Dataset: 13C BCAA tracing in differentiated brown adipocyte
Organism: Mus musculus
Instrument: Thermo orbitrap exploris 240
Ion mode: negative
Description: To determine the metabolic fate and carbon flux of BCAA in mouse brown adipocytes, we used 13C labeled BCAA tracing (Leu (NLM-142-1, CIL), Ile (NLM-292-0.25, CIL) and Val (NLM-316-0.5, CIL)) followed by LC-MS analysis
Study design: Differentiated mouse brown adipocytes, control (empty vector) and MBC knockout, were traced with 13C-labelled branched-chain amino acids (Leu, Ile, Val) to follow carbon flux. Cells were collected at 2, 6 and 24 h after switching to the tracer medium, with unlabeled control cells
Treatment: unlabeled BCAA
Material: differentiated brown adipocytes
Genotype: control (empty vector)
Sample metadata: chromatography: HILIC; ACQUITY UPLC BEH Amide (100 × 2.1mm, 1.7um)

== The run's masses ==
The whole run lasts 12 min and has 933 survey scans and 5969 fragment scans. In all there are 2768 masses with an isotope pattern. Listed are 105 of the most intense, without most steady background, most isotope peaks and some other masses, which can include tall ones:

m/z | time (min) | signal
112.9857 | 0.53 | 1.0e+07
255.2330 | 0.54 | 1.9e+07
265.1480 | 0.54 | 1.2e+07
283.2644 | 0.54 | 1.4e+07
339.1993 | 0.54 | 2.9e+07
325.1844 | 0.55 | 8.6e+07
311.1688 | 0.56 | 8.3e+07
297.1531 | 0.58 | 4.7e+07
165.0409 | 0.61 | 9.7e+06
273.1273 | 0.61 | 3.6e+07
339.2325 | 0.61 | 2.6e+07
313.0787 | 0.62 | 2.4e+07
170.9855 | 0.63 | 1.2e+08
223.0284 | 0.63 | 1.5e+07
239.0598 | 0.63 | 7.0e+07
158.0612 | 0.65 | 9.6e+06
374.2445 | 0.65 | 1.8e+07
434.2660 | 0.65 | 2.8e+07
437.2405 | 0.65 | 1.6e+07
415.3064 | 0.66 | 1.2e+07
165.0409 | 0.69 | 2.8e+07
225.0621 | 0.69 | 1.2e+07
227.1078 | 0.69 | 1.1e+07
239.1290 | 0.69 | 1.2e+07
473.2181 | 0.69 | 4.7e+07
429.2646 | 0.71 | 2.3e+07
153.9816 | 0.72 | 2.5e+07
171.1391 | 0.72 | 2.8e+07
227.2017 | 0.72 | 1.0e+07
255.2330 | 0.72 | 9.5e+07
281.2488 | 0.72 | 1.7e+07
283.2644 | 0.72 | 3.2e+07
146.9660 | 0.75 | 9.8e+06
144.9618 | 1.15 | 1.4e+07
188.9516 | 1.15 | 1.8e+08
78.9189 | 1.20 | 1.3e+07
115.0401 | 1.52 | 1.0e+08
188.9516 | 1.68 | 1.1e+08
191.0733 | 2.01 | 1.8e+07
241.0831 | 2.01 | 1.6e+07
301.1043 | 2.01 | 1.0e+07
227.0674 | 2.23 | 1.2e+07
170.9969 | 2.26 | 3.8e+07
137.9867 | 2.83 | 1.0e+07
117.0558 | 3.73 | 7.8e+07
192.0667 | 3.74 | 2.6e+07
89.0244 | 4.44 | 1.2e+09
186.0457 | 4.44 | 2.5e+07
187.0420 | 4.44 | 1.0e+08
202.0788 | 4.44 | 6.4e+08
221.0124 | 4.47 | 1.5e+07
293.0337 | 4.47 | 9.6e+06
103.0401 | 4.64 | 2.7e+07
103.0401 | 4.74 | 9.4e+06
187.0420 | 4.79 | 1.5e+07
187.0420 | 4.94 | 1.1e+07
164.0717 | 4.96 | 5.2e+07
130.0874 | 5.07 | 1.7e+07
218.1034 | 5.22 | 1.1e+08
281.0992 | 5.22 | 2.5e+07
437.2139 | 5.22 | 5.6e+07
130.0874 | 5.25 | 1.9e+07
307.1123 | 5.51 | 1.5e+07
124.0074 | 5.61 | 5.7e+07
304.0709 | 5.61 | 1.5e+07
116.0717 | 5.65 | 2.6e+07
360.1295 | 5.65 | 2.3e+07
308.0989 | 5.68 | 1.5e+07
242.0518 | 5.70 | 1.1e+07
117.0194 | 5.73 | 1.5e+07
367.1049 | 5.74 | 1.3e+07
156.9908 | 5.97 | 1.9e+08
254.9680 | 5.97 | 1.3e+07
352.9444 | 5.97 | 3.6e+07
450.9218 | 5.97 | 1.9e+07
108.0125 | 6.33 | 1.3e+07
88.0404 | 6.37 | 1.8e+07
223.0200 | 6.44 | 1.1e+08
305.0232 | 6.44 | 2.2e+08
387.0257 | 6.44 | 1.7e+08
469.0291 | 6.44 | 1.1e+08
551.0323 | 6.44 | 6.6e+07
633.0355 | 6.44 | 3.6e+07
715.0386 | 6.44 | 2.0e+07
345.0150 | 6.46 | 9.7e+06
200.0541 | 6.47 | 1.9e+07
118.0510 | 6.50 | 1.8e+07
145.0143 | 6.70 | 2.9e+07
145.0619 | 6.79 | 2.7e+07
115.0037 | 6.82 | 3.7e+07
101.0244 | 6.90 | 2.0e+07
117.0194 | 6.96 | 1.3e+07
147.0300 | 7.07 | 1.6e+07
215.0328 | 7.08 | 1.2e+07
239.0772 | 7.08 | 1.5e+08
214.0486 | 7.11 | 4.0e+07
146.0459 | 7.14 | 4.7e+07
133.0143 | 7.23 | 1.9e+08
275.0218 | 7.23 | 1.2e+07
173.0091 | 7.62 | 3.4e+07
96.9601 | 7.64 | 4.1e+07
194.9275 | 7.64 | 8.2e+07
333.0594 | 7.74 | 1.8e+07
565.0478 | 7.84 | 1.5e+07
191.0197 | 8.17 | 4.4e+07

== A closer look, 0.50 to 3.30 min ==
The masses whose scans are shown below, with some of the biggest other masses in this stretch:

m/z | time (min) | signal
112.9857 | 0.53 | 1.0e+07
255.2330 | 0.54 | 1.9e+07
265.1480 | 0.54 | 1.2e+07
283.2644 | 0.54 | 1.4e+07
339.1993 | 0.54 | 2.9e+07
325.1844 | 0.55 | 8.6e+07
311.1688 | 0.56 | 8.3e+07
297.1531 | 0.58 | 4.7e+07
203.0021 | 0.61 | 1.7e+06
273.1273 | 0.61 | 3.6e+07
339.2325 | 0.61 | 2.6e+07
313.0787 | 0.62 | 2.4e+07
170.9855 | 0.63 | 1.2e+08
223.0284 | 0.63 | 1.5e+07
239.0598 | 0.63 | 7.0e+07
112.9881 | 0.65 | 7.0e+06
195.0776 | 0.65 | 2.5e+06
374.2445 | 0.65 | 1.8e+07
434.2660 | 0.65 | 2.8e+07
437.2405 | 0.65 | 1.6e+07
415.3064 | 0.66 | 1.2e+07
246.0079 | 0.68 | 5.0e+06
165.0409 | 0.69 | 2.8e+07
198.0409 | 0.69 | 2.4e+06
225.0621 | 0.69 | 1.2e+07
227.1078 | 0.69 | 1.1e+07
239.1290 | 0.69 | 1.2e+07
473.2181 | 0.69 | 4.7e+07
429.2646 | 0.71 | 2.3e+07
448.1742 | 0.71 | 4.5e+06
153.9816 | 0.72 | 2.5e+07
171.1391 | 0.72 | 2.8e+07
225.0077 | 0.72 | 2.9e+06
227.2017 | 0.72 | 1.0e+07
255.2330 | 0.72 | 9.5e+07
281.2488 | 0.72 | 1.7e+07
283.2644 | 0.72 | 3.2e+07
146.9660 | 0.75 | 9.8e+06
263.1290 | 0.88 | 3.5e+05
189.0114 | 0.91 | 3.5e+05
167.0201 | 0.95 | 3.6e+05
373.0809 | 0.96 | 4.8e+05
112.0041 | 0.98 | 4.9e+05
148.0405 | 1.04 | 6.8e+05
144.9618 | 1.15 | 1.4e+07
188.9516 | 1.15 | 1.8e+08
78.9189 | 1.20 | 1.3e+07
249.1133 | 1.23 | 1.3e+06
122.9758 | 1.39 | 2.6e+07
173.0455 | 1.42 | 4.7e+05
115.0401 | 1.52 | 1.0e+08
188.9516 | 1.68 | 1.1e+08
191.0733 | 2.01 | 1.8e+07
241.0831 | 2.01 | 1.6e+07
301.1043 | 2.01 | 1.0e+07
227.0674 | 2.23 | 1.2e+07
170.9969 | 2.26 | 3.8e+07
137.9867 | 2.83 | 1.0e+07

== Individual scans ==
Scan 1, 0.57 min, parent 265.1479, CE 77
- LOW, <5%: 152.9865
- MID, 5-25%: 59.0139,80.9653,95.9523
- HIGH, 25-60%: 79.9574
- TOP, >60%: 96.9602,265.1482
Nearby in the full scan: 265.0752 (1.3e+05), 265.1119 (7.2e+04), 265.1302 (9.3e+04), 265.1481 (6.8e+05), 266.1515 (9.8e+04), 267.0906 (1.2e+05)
[M-H]- of C12H26O4S: Dodecyl sulfate, CCCCCCCCCCCCOS(=O)(=O)O, or an isomer much like it. Class: Organic sulfuric acids and derivatives.
Fragment ions: 59.0139 C2H3O2-; 80.9653 HO3S- (loss of C12H24O); 96.9602 HO4S- (loss of C12H24); 265.1482 C12H25O4S- precursor

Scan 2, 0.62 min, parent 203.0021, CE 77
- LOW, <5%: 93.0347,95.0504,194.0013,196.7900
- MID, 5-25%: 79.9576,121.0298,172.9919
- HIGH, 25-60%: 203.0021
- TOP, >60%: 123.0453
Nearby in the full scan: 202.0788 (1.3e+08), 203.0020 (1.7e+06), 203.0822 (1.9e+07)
Ion C7H7O5S-, likely [M-H]- of C7H8O5S; structure open. Class: Organic sulfuric acids and derivatives.
Fragment ions: 93.0347 C6H5O- (loss of CH2O4S); 121.0298 C7H5O2- (loss of H2O3S); 123.0453 C7H7O2- (loss of SO3); 172.9919 C6H5O4S- (loss of CH2O); 203.0021 C7H7O5S- precursor
Structure candidates for C7H8O5S [M-H]-, most likely first: [3-(hydroxymethyl)phenyl] hydrogen sulfate, O=S(=O)(O)Oc1cccc(CO)c1 (in silico): 0.07; O=S(=O)(O)Oc1ccccc1CO (in silico): 0.06; [4-(hydroxymethyl)phenyl] hydrogen sulfate, O=S(=O)(O)Oc1ccc(CO)cc1 (in silico): 0.03; something else: 0.84

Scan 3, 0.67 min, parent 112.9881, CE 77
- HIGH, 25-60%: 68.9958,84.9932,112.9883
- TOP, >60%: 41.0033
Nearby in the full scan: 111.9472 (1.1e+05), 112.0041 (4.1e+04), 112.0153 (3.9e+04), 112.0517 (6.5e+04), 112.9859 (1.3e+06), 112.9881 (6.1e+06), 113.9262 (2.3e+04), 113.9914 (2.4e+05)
Ion C4HO4-, likely [M-H]- of C4H2O4; structure open.
Fragment ions: 41.0033 C2HO- (loss of C2O3); 84.9932 C3HO3- (loss of CO); 112.9883 C4HO4- precursor
Structure candidates for C4H2O4 [M-H]-, most likely first: 1,4-dioxine-2,3-dione, O=c1occoc1=O: 0.12; O=C1C=C(O)OC1=O (in silico): 0.09; 4-hydroxyfuran-2,3-dione, O=C1OC=C(O)C1=O: 0.09; something else: 0.70

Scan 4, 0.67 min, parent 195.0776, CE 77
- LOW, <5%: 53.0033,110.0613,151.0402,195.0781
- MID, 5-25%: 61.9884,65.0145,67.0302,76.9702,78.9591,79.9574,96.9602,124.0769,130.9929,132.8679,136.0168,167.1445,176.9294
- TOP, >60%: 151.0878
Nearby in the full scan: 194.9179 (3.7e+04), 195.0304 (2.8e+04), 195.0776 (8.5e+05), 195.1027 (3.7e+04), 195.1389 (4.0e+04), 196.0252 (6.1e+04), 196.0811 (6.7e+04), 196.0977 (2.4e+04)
Ion C9H11N2O3-, likely [M-H]- of C9H12N2O3; structure open.
Fragment ions: 65.0145 C3HN2- (loss of C6H10O3); 67.0302 C3H3N2- (loss of C6H8O3); 124.0769 C7H10NO- (loss of C2HNO2); 136.0168 C7H4O3-•; 151.0402 C8H7O3- (loss of CH4N2); 151.0878 C8H11N2O- (loss of CO2); 195.0781 C9H11N2O3- precursor

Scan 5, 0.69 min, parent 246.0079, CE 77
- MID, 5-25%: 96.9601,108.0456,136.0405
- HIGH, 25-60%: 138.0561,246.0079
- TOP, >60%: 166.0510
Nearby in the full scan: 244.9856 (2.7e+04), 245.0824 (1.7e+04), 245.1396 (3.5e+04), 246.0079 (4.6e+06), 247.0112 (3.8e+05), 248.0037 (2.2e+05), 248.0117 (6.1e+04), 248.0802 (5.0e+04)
Ion C8H8NO6S-, likely [M-H]- of C8H9NO6S; structure open.
Fragment ions: 96.9601 HO4S- (loss of C8H7NO2); 108.0456 C6H6NO- (loss of C2H2O5S); 136.0405 C7H6NO2- (loss of CH2O4S); 138.0561 C7H8NO2- (loss of CO4S); 166.0510 C8H8NO3- (loss of SO3); 246.0079 C8H8NO6S- precursor
Structure candidates for C8H9NO6S [M-H]-, most likely first: Cc1ncc(CO)c(C=O)c1OS(=O)(=O)O: 0.14; something else: 0.86

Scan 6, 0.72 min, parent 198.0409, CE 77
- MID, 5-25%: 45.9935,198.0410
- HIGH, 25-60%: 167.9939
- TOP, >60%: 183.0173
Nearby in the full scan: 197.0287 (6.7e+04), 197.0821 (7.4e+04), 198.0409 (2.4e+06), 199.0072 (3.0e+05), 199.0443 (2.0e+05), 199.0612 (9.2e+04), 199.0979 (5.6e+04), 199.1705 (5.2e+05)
Ion C8H8NO5-, likely [M-H]- of C8H9NO5; structure open.
Fragment ions: 183.0173 C7H5NO5-•; 198.0410 C8H8NO5- precursor
Structure candidates for C8H9NO5 [M-H]-, most likely first: 2,6-dimethoxy-4-nitrophenol, COc1cc([N+](=O)[O-])cc(OC)c1O: 0.10; 2,3-dimethoxy-4-nitrophenol, COc1c(O)ccc([N+](=O)[O-])c1OC: 0.03; something else: 0.87

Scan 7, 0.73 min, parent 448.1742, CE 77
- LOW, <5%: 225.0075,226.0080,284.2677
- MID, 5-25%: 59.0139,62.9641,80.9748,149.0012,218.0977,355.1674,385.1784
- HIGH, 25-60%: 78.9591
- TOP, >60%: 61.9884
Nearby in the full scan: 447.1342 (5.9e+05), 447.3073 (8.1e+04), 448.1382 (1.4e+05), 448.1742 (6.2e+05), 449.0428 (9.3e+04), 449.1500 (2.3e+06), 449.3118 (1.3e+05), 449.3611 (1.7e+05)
Precursor ion composition C19H31NO9P-; no structure assigned.
Fragment ions: 59.0139 C2H3O2-; 78.9591 O3P-; 80.9748 H2O3P-; 149.0012 C4H6O4P-; 218.0977 C16H12N-; 355.1674 C18H28O5P- (loss of CH3NO4)

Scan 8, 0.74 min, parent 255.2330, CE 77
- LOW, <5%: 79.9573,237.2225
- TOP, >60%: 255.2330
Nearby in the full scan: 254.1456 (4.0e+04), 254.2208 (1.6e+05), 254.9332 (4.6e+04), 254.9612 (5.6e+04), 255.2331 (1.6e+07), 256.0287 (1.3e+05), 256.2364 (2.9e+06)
Composition C16H31O2-; not identified further.
Fragment ions: 237.2225 C16H29O- (loss of H2O); 255.2330 C16H31O2- precursor

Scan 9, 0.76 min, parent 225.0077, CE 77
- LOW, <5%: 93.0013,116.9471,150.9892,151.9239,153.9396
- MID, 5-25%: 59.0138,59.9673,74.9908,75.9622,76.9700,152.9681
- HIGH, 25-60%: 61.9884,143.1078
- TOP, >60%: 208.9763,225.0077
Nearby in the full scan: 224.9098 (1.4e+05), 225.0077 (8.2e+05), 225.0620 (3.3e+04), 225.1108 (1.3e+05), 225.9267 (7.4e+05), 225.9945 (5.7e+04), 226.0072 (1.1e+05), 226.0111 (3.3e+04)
Likely inorganic or metal-containing ion.

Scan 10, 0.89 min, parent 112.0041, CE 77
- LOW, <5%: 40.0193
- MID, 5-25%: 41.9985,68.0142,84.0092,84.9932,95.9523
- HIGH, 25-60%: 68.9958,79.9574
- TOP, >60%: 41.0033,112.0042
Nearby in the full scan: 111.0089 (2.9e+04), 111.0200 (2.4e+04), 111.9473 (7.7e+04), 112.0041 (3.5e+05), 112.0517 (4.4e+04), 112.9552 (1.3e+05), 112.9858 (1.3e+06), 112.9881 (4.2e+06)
Composition C4H2NO3-; not identified further.
Fragment ions: 40.0193 C2H2N- (loss of C2O3); 41.0033 C2HO- (loss of C2HNO2); 41.9985 CNO- (loss of C3H2O2); 68.0142 C3H2NO- (loss of CO2); 84.0092 C3H2NO2- (loss of CO); 84.9932 C3HO3- (loss of HCN); 112.0042 C4H2NO3- precursor

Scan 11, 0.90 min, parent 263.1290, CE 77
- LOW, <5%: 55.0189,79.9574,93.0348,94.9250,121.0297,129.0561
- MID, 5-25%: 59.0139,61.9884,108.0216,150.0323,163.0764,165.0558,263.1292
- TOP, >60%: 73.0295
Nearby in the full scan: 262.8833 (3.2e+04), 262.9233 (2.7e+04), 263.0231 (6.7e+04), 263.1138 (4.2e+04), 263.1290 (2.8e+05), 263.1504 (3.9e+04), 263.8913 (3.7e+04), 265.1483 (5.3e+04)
Composition C15H19O4-; not identified further.
Fragment ions: 55.0189 C3H3O-; 59.0139 C2H3O2-; 73.0295 C3H5O2- (loss of C12H14O2); 93.0348 C6H5O- (loss of C9H14O3); 150.0323 C8H6O3-•; 163.0764 C10H11O2- (loss of C5H8O2); 165.0558 C9H9O3- (loss of C6H10O); 263.1292 C15H19O4- precursor

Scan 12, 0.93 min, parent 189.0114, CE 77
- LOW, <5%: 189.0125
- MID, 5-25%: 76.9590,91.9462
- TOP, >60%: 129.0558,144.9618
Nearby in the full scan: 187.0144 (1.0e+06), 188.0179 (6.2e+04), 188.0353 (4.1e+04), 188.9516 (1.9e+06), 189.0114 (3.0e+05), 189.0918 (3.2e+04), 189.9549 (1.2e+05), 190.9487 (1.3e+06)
Likely inorganic or metal-containing ion. The spectrum may be mixed.

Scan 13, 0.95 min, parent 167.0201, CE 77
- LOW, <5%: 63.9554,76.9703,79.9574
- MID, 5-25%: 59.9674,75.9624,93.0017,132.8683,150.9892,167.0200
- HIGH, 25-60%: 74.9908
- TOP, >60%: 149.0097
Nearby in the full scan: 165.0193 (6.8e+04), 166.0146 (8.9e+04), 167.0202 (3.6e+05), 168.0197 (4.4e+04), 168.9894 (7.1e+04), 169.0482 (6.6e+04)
Tentative formulas, best first: C5H11O2S2-, score 0.66. Top candidate: [M-H]- of C5H12O2S2. If C5H11O2S2-: peaks explained: 150.9892 C4H7O2S2-, 149.0097 C5H9OS2-, 93.0017 C2H5O2S-, 74.9908 C2H3OS-. Losses from the precursor: H2O to 149.0097.

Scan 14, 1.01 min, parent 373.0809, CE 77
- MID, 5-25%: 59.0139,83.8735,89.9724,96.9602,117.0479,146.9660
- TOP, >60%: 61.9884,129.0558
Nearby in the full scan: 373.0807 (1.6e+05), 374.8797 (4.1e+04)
Tentative formulas, best first: C14H18N2O8P-, score 0.16; C15H18ClN2O7-, score 0.09. Fragments with one fitting formula: 129.0558 C6H9O3-, 59.0139 C2H3O2-.

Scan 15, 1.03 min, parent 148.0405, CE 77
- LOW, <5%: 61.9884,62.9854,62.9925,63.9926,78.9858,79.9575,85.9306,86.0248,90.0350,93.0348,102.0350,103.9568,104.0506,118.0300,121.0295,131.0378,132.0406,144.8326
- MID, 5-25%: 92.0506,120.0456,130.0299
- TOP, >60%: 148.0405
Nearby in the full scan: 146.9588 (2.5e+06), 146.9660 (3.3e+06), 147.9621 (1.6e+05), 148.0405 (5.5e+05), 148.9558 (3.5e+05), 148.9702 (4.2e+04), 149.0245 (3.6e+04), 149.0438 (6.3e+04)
Composition C8H6NO2-; not identified further. Class: Indoles and derivatives.
Fragment ions: 90.0350 C6H4N- (loss of C2H2O2); 92.0506 C6H6N- (loss of C2O2); 93.0348 C6H5O- (loss of C2HNO); 102.0350 C7H4N- (loss of CH2O2); 104.0506 C7H6N- (loss of CO2); 118.0300 C7H4NO- (loss of CH2O); 120.0456 C7H6NO- (loss of CO); 121.0295 C7H5O2- (loss of HCN); 131.0378 C8H5NO-•; 148.0405 C8H6NO2- precursor

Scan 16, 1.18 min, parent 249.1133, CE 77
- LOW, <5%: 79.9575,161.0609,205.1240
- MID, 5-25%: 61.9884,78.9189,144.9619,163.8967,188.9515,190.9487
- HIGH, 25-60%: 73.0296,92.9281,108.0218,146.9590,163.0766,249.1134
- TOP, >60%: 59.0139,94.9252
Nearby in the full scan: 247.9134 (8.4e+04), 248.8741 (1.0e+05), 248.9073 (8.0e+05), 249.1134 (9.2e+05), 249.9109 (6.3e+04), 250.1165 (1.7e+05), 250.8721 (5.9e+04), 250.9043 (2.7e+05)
Composition C14H17O4-; not identified further.
Fragment ions: 59.0139 C2H3O2- (loss of C12H14O2); 73.0296 C3H5O2- (loss of C11H12O2); 108.0218 C6H4O2-•; 161.0609 C10H9O2- (loss of C4H8O2); 163.0766 C10H11O2- (loss of C4H6O2); 249.1134 C14H17O4- precursor

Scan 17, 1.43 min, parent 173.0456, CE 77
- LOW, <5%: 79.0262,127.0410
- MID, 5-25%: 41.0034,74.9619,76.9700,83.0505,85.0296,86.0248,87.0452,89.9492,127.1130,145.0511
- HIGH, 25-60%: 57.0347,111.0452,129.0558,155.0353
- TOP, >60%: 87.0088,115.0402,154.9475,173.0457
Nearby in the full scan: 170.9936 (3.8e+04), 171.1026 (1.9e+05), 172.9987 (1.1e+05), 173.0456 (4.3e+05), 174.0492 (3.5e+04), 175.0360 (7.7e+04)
Composition C7H9O5-; not identified further.
Fragment ions: 41.0034 C2HO- (loss of C5H8O4); 57.0347 C3H5O- (loss of C4H4O4); 83.0505 C5H7O- (loss of C2H2O4); 85.0296 C4H5O2- (loss of C3H4O3); 87.0088 C3H3O3- (loss of C4H6O2); 87.0452 C4H7O2- (loss of C3H2O3); 111.0452 C6H7O2- (loss of CH2O3); 115.0402 C5H7O3- (loss of C2H2O2); 127.0410 C6H7O3- (loss of CH2O2); 129.0558 C6H9O3- (loss of CO2); 145.0511 C6H9O4- (loss of CO); 155.0353 C7H7O4- (loss of H2O); 173.0457 C7H9O5- precursor

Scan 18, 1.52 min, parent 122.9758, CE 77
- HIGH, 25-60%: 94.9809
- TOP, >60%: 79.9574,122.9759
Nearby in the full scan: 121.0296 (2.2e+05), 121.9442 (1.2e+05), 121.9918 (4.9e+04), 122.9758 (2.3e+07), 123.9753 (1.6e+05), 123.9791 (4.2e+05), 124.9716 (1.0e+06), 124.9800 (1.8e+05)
Ion C2H3O4S-, likely [M-H]- of C2H4O4S; structure open. Class: Organic sulfonic acids and derivatives.
Fragment ions: 94.9809 CH3O3S- (loss of CO); 122.9759 C2H3O4S- precursor
Structure candidates for C2H4O4S [M-H]-, most likely first: Sulfoacetaldehyde, O=CCS(=O)(=O)O: 0.48; oxirane-2-sulfonic acid, O=S(=O)(O)C1CO1: 0.04; something else: 0.48

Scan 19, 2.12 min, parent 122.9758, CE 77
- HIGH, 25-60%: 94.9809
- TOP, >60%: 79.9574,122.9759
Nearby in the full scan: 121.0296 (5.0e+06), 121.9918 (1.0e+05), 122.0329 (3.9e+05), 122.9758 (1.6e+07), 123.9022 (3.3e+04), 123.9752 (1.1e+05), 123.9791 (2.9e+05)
Ion C2H3O4S-, likely [M-H]- of C2H4O4S; structure open. Class: Organic sulfonic acids and derivatives.
Fragment ions: 94.9809 CH3O3S- (loss of CO); 122.9759 C2H3O4S- precursor
Structure candidates for C2H4O4S [M-H]-, most likely first: Sulfoacetaldehyde, O=CCS(=O)(=O)O: 0.48; oxirane-2-sulfonic acid, O=S(=O)(O)C1CO1: 0.04; something else: 0.48

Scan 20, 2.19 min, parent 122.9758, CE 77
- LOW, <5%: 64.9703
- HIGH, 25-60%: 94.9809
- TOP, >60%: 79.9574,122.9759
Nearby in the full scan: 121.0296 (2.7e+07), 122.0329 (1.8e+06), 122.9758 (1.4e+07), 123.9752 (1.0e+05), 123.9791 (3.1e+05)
Ion C2H3O4S-, likely [M-H]- of C2H4O4S; structure open. Class: Organic sulfonic acids and derivatives.
Fragment ions: 94.9809 CH3O3S- (loss of CO); 122.9759 C2H3O4S- precursor
Structure candidates for C2H4O4S [M-H]-, most likely first: Sulfoacetaldehyde, O=CCS(=O)(=O)O: 0.48; oxirane-2-sulfonic acid, O=S(=O)(O)C1CO1: 0.04; something else: 0.48

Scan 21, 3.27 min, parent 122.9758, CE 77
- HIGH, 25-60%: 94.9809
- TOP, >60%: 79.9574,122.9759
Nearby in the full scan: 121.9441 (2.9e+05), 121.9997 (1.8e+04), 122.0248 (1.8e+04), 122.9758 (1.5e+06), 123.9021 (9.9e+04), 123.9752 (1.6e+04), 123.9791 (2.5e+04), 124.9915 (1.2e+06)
Ion C2H3O4S-, likely [M-H]- of C2H4O4S; structure open. Class: Organic sulfonic acids and derivatives.
Fragment ions: 94.9809 CH3O3S- (loss of CO); 122.9759 C2H3O4S- precursor
Structure candidates for C2H4O4S [M-H]-, most likely first: Sulfoacetaldehyde, O=CCS(=O)(=O)O: 0.48; oxirane-2-sulfonic acid, O=S(=O)(O)C1CO1: 0.04; something else: 0.48

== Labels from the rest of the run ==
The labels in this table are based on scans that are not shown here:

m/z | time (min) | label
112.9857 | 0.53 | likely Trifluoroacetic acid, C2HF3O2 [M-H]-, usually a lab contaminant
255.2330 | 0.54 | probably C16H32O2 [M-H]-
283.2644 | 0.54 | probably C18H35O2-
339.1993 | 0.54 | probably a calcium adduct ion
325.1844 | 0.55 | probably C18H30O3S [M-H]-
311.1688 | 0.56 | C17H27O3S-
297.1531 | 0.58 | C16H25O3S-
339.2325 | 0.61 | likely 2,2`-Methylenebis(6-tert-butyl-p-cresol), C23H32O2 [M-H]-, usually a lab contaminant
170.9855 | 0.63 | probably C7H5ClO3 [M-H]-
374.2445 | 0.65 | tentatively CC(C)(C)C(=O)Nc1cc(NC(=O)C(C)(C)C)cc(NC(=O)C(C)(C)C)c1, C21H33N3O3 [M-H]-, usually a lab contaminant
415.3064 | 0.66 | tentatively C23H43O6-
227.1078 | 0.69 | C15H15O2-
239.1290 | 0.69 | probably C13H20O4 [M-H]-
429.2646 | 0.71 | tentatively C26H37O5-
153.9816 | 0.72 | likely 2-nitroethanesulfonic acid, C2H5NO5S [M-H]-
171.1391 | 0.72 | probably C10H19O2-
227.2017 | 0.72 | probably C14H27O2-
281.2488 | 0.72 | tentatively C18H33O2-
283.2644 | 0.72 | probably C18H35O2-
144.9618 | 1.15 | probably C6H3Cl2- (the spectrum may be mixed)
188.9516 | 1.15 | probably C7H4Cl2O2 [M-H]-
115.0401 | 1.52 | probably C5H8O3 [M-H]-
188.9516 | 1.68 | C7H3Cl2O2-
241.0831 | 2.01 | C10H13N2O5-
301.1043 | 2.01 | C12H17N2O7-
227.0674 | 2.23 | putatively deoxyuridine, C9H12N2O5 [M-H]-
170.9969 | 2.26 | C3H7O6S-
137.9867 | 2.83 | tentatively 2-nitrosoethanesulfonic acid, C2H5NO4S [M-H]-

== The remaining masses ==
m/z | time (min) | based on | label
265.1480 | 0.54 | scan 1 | Dodecyl sulfate or an isomer, C12H26O4S [M-H]-, usually a lab contaminant
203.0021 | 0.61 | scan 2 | probably C7H8O5S [M-H]-
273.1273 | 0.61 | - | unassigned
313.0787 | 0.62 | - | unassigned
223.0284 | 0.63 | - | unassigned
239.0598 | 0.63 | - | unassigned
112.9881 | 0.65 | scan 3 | probably C4H2O4 [M-H]-
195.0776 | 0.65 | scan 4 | probably C9H12N2O3 [M-H]-
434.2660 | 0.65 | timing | probably [M+CH3COO]- of the molecule that gives 374.2445 (C21H33N3O3), usually a lab contaminant
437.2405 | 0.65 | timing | probably [M+NO3]- of the molecule that gives 374.2445 (C21H33N3O3), usually a lab contaminant
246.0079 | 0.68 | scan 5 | probably C8H9NO6S [M-H]-
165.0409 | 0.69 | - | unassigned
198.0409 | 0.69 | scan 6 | probably C8H9NO5 [M-H]-
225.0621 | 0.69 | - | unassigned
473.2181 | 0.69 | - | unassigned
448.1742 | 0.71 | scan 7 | C19H31NO9P-
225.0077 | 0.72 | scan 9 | probably an inorganic or metal-containing ion
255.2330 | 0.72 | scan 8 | C16H31O2-
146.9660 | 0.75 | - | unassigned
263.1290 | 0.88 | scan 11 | C15H19O4-
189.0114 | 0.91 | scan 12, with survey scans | probably an isotope peak of 187.0144
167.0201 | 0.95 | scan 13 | unassigned
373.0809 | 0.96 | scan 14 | unassigned
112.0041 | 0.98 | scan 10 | C4H2NO3-
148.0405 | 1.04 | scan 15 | C8H6NO2-
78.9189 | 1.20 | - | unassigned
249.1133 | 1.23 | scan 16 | C14H17O4-
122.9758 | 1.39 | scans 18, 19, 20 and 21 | probably C2H4O4S [M-H]-
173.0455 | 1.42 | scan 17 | C7H9O5-
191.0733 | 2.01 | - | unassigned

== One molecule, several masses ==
- At 0.65 min, 3 masses probably come from one molecule, tentatively CC(C)(C)C(=O)Nc1cc(NC(=O)C(C)(C)C)cc(NC(=O)C(C)(C)C)c1 (C21H33N3O3), usually a lab contaminant: 374.2445 [M-H]-, 434.2660 [M+CH3COO]- and 437.2405 [M+NO3]-.